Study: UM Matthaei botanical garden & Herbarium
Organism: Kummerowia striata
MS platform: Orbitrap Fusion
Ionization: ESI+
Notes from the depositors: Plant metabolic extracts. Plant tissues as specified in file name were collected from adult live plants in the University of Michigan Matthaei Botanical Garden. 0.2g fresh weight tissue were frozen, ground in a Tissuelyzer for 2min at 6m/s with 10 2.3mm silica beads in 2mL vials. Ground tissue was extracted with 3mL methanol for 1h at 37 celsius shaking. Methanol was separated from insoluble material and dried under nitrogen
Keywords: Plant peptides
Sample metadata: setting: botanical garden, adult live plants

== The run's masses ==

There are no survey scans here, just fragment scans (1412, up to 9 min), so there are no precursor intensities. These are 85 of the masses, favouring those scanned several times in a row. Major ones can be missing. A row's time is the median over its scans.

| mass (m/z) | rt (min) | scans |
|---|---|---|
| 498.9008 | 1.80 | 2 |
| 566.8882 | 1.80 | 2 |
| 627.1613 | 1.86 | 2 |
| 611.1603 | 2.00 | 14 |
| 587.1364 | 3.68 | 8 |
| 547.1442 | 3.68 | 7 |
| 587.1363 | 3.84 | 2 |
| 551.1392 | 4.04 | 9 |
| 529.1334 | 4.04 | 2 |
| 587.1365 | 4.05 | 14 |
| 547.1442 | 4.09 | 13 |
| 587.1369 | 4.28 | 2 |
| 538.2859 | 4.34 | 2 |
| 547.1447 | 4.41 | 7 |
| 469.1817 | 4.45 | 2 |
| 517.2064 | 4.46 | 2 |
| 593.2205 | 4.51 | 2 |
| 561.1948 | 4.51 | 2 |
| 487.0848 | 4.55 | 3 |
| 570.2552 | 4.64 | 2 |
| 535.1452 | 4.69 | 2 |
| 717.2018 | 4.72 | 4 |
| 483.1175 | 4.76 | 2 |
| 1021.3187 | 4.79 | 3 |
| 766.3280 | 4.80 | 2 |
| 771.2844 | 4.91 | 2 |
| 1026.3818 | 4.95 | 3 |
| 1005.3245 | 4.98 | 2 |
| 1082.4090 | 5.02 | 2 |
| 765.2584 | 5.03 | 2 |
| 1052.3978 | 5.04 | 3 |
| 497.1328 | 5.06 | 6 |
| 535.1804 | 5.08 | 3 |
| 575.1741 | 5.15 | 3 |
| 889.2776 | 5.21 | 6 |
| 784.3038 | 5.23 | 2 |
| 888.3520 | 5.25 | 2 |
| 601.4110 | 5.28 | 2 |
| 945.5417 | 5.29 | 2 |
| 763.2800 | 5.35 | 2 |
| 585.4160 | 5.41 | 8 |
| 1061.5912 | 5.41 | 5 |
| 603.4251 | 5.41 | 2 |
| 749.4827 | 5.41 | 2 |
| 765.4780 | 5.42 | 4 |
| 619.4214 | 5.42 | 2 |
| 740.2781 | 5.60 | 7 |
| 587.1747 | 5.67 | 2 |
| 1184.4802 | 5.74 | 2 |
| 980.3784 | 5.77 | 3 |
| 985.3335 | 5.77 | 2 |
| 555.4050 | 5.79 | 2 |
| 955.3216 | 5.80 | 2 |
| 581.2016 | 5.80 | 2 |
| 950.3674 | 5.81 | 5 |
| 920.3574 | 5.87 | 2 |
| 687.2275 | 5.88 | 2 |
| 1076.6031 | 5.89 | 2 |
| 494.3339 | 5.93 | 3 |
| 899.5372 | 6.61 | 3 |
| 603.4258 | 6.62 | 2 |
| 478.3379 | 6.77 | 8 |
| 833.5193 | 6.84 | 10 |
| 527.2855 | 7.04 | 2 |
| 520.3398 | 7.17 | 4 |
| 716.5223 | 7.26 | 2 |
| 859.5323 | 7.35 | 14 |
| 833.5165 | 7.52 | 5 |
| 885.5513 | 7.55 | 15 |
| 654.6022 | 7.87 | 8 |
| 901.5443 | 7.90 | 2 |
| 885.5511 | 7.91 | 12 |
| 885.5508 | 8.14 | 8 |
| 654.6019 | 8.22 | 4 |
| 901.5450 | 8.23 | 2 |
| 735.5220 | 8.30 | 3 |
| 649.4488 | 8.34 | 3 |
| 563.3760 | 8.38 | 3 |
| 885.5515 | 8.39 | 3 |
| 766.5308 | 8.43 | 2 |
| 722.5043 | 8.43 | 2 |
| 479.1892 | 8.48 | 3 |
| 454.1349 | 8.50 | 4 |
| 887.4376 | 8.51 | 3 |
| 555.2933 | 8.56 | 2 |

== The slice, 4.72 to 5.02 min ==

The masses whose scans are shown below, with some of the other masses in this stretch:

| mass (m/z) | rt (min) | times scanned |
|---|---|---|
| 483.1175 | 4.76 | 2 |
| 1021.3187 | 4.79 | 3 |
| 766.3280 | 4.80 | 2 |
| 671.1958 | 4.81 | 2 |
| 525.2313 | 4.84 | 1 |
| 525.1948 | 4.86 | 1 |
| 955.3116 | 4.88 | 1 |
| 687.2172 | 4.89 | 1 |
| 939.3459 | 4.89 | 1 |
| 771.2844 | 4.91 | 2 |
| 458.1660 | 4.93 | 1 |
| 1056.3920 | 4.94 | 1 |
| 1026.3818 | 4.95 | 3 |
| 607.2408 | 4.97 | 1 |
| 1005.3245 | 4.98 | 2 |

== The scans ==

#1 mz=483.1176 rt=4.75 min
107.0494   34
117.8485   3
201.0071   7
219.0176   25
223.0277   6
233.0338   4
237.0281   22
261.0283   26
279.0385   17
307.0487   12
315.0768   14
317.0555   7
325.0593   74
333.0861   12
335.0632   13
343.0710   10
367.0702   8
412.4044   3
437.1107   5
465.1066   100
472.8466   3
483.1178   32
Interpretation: Mass differences fit H2O to 465.1066. Low-mass fragments fit 107.0494 C7H7O+.

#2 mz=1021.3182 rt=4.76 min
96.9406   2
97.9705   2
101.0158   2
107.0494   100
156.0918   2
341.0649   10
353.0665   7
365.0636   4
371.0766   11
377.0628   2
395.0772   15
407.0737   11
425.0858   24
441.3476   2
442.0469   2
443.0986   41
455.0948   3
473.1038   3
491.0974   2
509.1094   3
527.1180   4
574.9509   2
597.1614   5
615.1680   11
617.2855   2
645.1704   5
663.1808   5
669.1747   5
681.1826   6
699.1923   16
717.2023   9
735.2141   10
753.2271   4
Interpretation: Ion formula probably C45H58NaO25+. Another ion of the same compound would help confirm this. Estimated probability 0.65.
Assigned peaks: m/z 107.0494 C7H7O+; m/z 353.0665 C19H13O7+; m/z 371.0766 C19H15O8+; m/z 395.0772 C21H15O8+; m/z 407.0737 C20H16NaO8+; m/z 443.0986 C22H19O10+; m/z 615.1680 C28H32NaO14+; m/z 669.1747 C22H37O23+

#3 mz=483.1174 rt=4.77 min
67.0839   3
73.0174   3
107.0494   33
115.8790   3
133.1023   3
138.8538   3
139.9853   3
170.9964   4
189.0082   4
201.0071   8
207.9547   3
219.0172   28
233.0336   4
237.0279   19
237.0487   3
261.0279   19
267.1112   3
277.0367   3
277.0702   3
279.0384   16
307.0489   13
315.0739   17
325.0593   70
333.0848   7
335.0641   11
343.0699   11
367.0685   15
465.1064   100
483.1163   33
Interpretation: Mass differences fit H2O to 465.1064. Low-mass fragments fit 107.0494 C7H7O+.

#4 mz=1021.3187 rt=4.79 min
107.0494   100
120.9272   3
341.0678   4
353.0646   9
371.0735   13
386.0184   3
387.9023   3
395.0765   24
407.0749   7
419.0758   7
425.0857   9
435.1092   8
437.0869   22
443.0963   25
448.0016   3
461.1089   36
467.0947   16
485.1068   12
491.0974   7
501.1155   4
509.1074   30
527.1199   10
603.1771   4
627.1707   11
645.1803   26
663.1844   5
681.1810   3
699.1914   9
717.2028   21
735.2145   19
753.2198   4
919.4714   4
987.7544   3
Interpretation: Ion formula probably C45H58NaO25+. Another ion of the same compound would help confirm this. Estimated probability 0.59.
Assigned peaks: m/z 107.0494 C7H7O+; m/z 371.0735 C17H16NaO8+; m/z 395.0765 C21H15O8+; m/z 461.1089 C22H21O11+; m/z 467.0947 C22H20NaO10+; m/z 501.1155 C26H22NaO9+; m/z 663.1844 C20H39O24+; m/z 753.2198 C32H42NaO19+

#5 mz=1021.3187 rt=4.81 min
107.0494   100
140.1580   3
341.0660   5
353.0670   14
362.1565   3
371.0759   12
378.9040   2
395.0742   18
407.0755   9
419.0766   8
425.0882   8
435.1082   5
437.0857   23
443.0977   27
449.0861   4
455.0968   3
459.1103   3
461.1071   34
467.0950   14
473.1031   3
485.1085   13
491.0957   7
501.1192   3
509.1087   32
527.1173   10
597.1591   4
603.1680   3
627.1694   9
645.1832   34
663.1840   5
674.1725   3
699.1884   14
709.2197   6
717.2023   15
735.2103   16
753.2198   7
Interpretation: Ion formula probably C45H58NaO25+. Another ion of the same compound would help confirm this. Estimated probability 0.59.
Assigned peaks: m/z 107.0494 C7H7O+; m/z 341.0660 C18H13O7+; m/z 353.0670 C19H13O7+; m/z 395.0742 C19H16NaO8+; m/z 419.0766 C23H15O8+; m/z 425.0882 C22H17O9+; m/z 435.1082 C24H19O8+; m/z 443.0977 C22H19O10+; m/z 467.0950 C22H20NaO10+; m/z 485.1085 C24H21O11+; m/z 509.1087 C26H21O11+; m/z 663.1840 C20H39O24+; m/z 699.1884 C32H36NaO16+; m/z 753.2198 C32H42NaO19+

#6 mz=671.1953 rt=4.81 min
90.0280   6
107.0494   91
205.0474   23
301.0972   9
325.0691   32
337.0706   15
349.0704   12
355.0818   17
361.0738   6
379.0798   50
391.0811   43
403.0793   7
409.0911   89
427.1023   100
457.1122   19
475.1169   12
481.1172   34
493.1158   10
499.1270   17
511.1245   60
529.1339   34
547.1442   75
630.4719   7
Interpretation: Ion formula probably C33H35O15+. Estimated probability 0.51.
Assigned peaks: m/z 107.0494 C7H7O+; m/z 337.0706 C19H13O6+; m/z 349.0704 C20H13O6+; m/z 355.0818 C19H15O7+; m/z 379.0798 C21H15O7+; m/z 391.0811 C22H15O7+; m/z 409.0911 C22H17O8+; m/z 427.1023 C22H19O9+; m/z 457.1122 C23H21O10+; m/z 475.1169 C30H19O6+; m/z 481.1172 C18H25O15+ (C15H10 lost); m/z 493.1158 C26H21O10+ (C7H14O5 lost); m/z 511.1245 C26H23O11+ (C7H12O4 lost); m/z 529.1339 C26H25O12+ (C7H10O3 lost); m/z 547.1442 C26H27O13+ (C7H8O2 lost)

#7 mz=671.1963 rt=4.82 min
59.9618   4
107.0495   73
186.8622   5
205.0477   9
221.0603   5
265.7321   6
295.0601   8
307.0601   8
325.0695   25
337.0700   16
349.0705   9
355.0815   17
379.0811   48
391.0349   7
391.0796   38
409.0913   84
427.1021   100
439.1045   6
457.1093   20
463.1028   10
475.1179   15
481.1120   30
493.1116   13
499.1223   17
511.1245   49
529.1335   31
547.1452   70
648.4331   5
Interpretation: Ion formula probably C33H35O15+. Estimated probability 0.51.
Assigned peaks: m/z 107.0495 C7H7O+; m/z 221.0603 C15H9O2+; m/z 295.0601 C17H11O5+; m/z 307.0601 C18H11O5+; m/z 325.0695 C18H13O6+; m/z 337.0700 C19H13O6+; m/z 349.0705 C20H13O6+; m/z 355.0815 C19H15O7+; m/z 379.0811 C21H15O7+; m/z 391.0796 C22H15O7+; m/z 409.0913 C22H17O8+; m/z 427.1021 C22H19O9+; m/z 439.1045 C23H19O9+; m/z 463.1028 C25H19O9+; m/z 475.1179 C30H19O6+; m/z 481.1120 C25H21O10+ (C8H14O5 lost); m/z 493.1116 C26H21O10+ (C7H14O5 lost); m/z 499.1223 C25H23O11+ (C8H12O4 lost); m/z 511.1245 C26H23O11+ (C7H12O4 lost); m/z 529.1335 C26H25O12+ (C7H10O3 lost); m/z 547.1452 C26H27O13+ (C7H8O2 lost)

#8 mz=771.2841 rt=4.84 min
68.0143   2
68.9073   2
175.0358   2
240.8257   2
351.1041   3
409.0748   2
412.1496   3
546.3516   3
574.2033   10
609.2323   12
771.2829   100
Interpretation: Ion formula probably C37H48NaO16+. A better scan would help confirm this. Estimated probability 0.84.
Assigned peaks: m/z 175.0358 C8H8NaO3+; m/z 351.1041 C15H20NaO8+; m/z 409.0748 C16H18NaO11+; m/z 412.1496 C21H25NaO7+•; m/z 609.2323 C31H38NaO11+ (C6H10O5 lost); m/z 771.2829 precursor

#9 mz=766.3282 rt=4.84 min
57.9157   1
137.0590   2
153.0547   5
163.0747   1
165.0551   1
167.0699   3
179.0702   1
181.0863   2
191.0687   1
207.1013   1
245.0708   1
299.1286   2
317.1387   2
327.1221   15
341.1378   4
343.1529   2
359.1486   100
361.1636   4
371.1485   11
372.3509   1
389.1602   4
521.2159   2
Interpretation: Likely formula C37H48O16 ([M+NH4]+, ion C37H52NO16+). Estimated probability 0.98. Class: 2-arylbenzofuran flavonoids.
Assigned peaks: m/z 153.0547 C8H9O3+; m/z 327.1221 C19H19O5+; m/z 359.1486 C20H23O6+; m/z 361.1636 C20H25O6+; m/z 371.1485 C21H23O6+

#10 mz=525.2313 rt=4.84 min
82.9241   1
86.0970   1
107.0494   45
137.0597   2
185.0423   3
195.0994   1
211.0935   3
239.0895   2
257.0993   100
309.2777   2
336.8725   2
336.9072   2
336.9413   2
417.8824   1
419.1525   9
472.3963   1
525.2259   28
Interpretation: Likely formula C24H38O11 ([M+Na]+, ion C24H38NaO11+). A better scan would help confirm this. Estimated probability 0.86.
Assigned peaks: m/z 107.0494 C7H7O+; m/z 257.0993 C10H18NaO6+; m/z 419.1525 C16H28NaO11+ (C8H10 lost); m/z 525.2259 precursor

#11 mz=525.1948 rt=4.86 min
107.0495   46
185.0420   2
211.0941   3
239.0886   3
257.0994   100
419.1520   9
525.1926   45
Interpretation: Ion formula probably C23H34NaO12+. Estimated probability 0.88. Class: Organooxygen compounds.
Assigned peaks: m/z 107.0495 C7H7O+; m/z 257.0994 C10H18NaO6+; m/z 419.1520 C16H28NaO11+ (C7H6O lost); m/z 525.1926 precursor

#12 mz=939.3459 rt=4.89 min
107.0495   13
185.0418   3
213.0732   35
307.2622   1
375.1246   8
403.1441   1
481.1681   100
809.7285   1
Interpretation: Ion formula probably C42H60NaO22+. Estimated probability 0.53.
Assigned peaks: m/z 107.0495 C7H7O+; m/z 213.0732 C8H14NaO5+; m/z 481.1681 C21H30NaO11+

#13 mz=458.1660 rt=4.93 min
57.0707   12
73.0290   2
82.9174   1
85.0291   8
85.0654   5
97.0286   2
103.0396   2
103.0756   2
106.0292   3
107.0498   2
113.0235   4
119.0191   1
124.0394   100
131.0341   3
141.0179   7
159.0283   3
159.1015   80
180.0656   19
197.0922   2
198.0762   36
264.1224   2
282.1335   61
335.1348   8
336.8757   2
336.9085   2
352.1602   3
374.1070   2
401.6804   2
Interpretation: The ion is C20H28NO11+. Estimated probability 0.97.
Assigned peaks: m/z 57.0707 C4H9+; m/z 85.0291 C4H5O2+; m/z 85.0654 C5H9O+; m/z 124.0394 C6H6NO2+; m/z 141.0179 C6H5O4+; m/z 159.1015 C8H15O3+; m/z 180.0656 C9H10NO3+; m/z 198.0762 C9H12NO4+; m/z 282.1335 C14H20NO5+ (C6H8O6 lost); m/z 335.1348 C14H23O9+ (C6H5NO2 lost)

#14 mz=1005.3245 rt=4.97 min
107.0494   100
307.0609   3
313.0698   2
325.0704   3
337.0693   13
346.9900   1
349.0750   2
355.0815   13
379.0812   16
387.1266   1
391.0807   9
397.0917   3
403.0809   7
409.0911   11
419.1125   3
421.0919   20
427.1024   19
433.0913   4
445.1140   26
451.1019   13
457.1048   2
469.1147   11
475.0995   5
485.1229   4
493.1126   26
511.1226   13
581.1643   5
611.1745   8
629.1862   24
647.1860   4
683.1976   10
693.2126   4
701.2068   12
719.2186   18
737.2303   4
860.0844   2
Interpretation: Ion formula probably C47H57O24+. Estimated probability 0.85.
Assigned peaks: m/z 107.0494 C7H7O+; m/z 337.0693 C19H13O6+; m/z 355.0815 C19H15O7+; m/z 379.0812 C21H15O7+; m/z 391.0807 C22H15O7+; m/z 403.0809 C23H15O7+; m/z 409.0911 C22H17O8+; m/z 421.0919 C23H17O8+; m/z 427.1024 C22H19O9+; m/z 445.1140 C22H21O10+; m/z 451.1019 C24H19O9+; m/z 469.1147 C24H21O10+; m/z 493.1126 C26H21O10+; m/z 511.1226 C26H23O11+; m/z 581.1643 C30H29O12+; m/z 611.1745 C31H31O13+; m/z 629.1862 C31H33O14+; m/z 683.1976 C34H35O15+; m/z 693.2126 C25H41O22+; m/z 701.2068 C34H37O16+; m/z 719.2186 C34H39O17+

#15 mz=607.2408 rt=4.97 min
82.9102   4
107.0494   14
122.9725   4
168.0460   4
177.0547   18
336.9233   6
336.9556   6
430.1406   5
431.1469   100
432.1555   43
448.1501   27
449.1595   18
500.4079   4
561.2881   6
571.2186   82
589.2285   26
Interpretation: Ion formula probably C30H39O13+. A better scan would help confirm this. Much of the strong signal is not assigned to this ion.

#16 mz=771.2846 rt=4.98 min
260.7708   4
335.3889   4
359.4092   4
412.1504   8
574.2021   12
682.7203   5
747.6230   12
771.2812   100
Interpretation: The ion is C37H48NaO16+. A better scan would help confirm this.

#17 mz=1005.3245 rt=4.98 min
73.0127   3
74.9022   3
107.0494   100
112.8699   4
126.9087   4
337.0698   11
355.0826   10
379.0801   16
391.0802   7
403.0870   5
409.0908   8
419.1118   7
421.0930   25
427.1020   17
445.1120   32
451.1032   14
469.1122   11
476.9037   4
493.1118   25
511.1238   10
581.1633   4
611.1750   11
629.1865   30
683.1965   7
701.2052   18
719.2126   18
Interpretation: Ion formula probably C47H57O24+. Estimated probability 0.85.
Assigned peaks: m/z 107.0494 C7H7O+; m/z 337.0698 C19H13O6+; m/z 355.0826 C19H15O7+; m/z 379.0801 C21H15O7+; m/z 391.0802 C22H15O7+; m/z 403.0870 C16H19O12+; m/z 409.0908 C22H17O8+; m/z 419.1118 C24H19O7+; m/z 421.0930 C23H17O8+; m/z 427.1020 C22H19O9+; m/z 445.1120 C22H21O10+; m/z 451.1032 C24H19O9+; m/z 469.1122 C24H21O10+; m/z 493.1118 C26H21O10+; m/z 511.1238 C26H23O11+; m/z 581.1633 C30H29O12+; m/z 611.1750 C31H31O13+; m/z 629.1865 C31H33O14+; m/z 683.1965 C34H35O15+; m/z 701.2052 C34H37O16+

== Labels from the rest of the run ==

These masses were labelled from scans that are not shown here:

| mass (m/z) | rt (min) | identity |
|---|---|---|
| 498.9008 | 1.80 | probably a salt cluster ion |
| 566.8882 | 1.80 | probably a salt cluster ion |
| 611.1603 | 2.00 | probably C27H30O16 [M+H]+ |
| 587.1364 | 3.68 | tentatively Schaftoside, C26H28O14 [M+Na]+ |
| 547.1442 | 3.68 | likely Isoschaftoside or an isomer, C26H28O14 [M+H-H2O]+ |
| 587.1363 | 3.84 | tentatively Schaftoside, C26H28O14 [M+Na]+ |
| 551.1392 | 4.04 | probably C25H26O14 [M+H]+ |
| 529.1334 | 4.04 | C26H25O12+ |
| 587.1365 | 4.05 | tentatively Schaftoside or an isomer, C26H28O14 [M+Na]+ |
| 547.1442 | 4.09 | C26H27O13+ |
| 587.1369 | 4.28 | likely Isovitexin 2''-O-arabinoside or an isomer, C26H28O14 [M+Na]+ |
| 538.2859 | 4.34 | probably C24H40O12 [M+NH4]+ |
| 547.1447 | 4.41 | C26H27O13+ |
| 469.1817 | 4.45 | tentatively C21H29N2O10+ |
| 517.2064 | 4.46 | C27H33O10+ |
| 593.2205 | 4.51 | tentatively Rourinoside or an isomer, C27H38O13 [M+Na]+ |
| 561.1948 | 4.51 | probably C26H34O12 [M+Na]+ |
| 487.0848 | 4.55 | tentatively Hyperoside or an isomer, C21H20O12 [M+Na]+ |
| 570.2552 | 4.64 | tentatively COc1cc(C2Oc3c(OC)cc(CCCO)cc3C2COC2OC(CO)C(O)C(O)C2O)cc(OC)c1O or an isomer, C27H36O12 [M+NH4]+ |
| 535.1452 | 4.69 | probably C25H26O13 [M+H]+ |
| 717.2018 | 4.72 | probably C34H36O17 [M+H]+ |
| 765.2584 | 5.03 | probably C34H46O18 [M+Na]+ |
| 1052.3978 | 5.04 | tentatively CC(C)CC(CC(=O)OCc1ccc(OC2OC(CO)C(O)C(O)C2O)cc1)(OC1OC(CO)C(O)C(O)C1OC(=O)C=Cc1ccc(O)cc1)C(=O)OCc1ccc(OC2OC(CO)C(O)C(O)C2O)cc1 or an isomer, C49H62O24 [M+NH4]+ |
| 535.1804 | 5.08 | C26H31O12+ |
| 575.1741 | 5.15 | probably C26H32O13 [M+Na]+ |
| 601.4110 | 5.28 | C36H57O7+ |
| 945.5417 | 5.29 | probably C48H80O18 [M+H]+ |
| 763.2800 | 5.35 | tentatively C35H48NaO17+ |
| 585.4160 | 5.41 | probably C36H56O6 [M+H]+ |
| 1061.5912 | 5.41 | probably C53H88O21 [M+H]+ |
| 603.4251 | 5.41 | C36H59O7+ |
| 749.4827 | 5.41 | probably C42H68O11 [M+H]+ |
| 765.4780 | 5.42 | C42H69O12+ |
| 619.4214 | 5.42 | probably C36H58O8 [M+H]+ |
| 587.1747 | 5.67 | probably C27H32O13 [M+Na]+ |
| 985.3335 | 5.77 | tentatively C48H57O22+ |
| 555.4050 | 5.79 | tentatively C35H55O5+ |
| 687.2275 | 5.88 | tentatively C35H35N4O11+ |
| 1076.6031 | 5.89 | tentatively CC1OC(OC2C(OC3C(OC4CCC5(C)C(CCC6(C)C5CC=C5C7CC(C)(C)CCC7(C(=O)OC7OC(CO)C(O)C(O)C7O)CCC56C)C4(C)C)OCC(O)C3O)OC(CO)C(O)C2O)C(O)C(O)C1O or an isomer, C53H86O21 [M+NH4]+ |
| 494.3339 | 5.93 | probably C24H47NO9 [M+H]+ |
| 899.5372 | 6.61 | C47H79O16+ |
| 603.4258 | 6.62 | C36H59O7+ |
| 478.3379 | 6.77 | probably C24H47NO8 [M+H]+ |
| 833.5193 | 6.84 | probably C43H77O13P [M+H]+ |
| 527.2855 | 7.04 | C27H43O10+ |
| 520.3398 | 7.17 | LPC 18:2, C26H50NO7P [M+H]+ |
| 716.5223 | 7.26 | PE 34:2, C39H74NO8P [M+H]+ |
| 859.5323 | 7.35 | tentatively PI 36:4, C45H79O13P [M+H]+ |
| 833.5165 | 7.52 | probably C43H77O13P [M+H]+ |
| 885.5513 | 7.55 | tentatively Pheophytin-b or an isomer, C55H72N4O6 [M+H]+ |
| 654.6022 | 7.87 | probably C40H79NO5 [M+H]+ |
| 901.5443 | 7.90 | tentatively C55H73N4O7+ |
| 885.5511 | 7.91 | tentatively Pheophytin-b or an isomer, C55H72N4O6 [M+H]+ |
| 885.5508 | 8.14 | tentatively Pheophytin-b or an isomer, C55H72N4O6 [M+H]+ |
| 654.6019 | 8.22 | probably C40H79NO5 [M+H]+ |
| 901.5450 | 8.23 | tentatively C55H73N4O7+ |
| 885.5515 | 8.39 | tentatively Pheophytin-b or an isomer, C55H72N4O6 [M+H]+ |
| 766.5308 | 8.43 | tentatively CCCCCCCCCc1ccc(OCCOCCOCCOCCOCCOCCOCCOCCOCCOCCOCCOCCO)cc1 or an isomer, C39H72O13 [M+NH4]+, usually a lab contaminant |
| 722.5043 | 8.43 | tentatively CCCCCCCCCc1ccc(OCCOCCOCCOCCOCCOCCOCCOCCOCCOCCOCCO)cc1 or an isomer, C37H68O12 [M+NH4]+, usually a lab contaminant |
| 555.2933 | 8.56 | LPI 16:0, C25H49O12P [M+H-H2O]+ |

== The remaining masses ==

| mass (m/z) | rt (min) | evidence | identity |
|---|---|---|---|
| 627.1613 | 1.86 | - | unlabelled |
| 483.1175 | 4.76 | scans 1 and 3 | unlabelled |
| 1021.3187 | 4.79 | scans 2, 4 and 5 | tentatively C45H58NaO25+ |
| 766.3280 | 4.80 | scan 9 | probably C37H48O16 [M+NH4]+ |
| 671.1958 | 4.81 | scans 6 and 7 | tentatively C33H35O15+ |
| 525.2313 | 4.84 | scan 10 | probably C24H38O11 [M+Na]+ |
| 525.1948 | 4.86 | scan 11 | tentatively C23H34NaO12+ |
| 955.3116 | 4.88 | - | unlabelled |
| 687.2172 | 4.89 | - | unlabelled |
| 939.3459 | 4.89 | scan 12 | tentatively C42H60NaO22+ |
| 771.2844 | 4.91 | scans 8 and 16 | tentatively C37H48NaO16+ |
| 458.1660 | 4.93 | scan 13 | C20H28NO11+ |
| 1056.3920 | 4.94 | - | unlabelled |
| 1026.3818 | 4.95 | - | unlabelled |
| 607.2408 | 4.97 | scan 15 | tentatively C30H39O13+ (the spectrum may be mixed) |
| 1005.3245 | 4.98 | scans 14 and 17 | tentatively C47H57O24+ |
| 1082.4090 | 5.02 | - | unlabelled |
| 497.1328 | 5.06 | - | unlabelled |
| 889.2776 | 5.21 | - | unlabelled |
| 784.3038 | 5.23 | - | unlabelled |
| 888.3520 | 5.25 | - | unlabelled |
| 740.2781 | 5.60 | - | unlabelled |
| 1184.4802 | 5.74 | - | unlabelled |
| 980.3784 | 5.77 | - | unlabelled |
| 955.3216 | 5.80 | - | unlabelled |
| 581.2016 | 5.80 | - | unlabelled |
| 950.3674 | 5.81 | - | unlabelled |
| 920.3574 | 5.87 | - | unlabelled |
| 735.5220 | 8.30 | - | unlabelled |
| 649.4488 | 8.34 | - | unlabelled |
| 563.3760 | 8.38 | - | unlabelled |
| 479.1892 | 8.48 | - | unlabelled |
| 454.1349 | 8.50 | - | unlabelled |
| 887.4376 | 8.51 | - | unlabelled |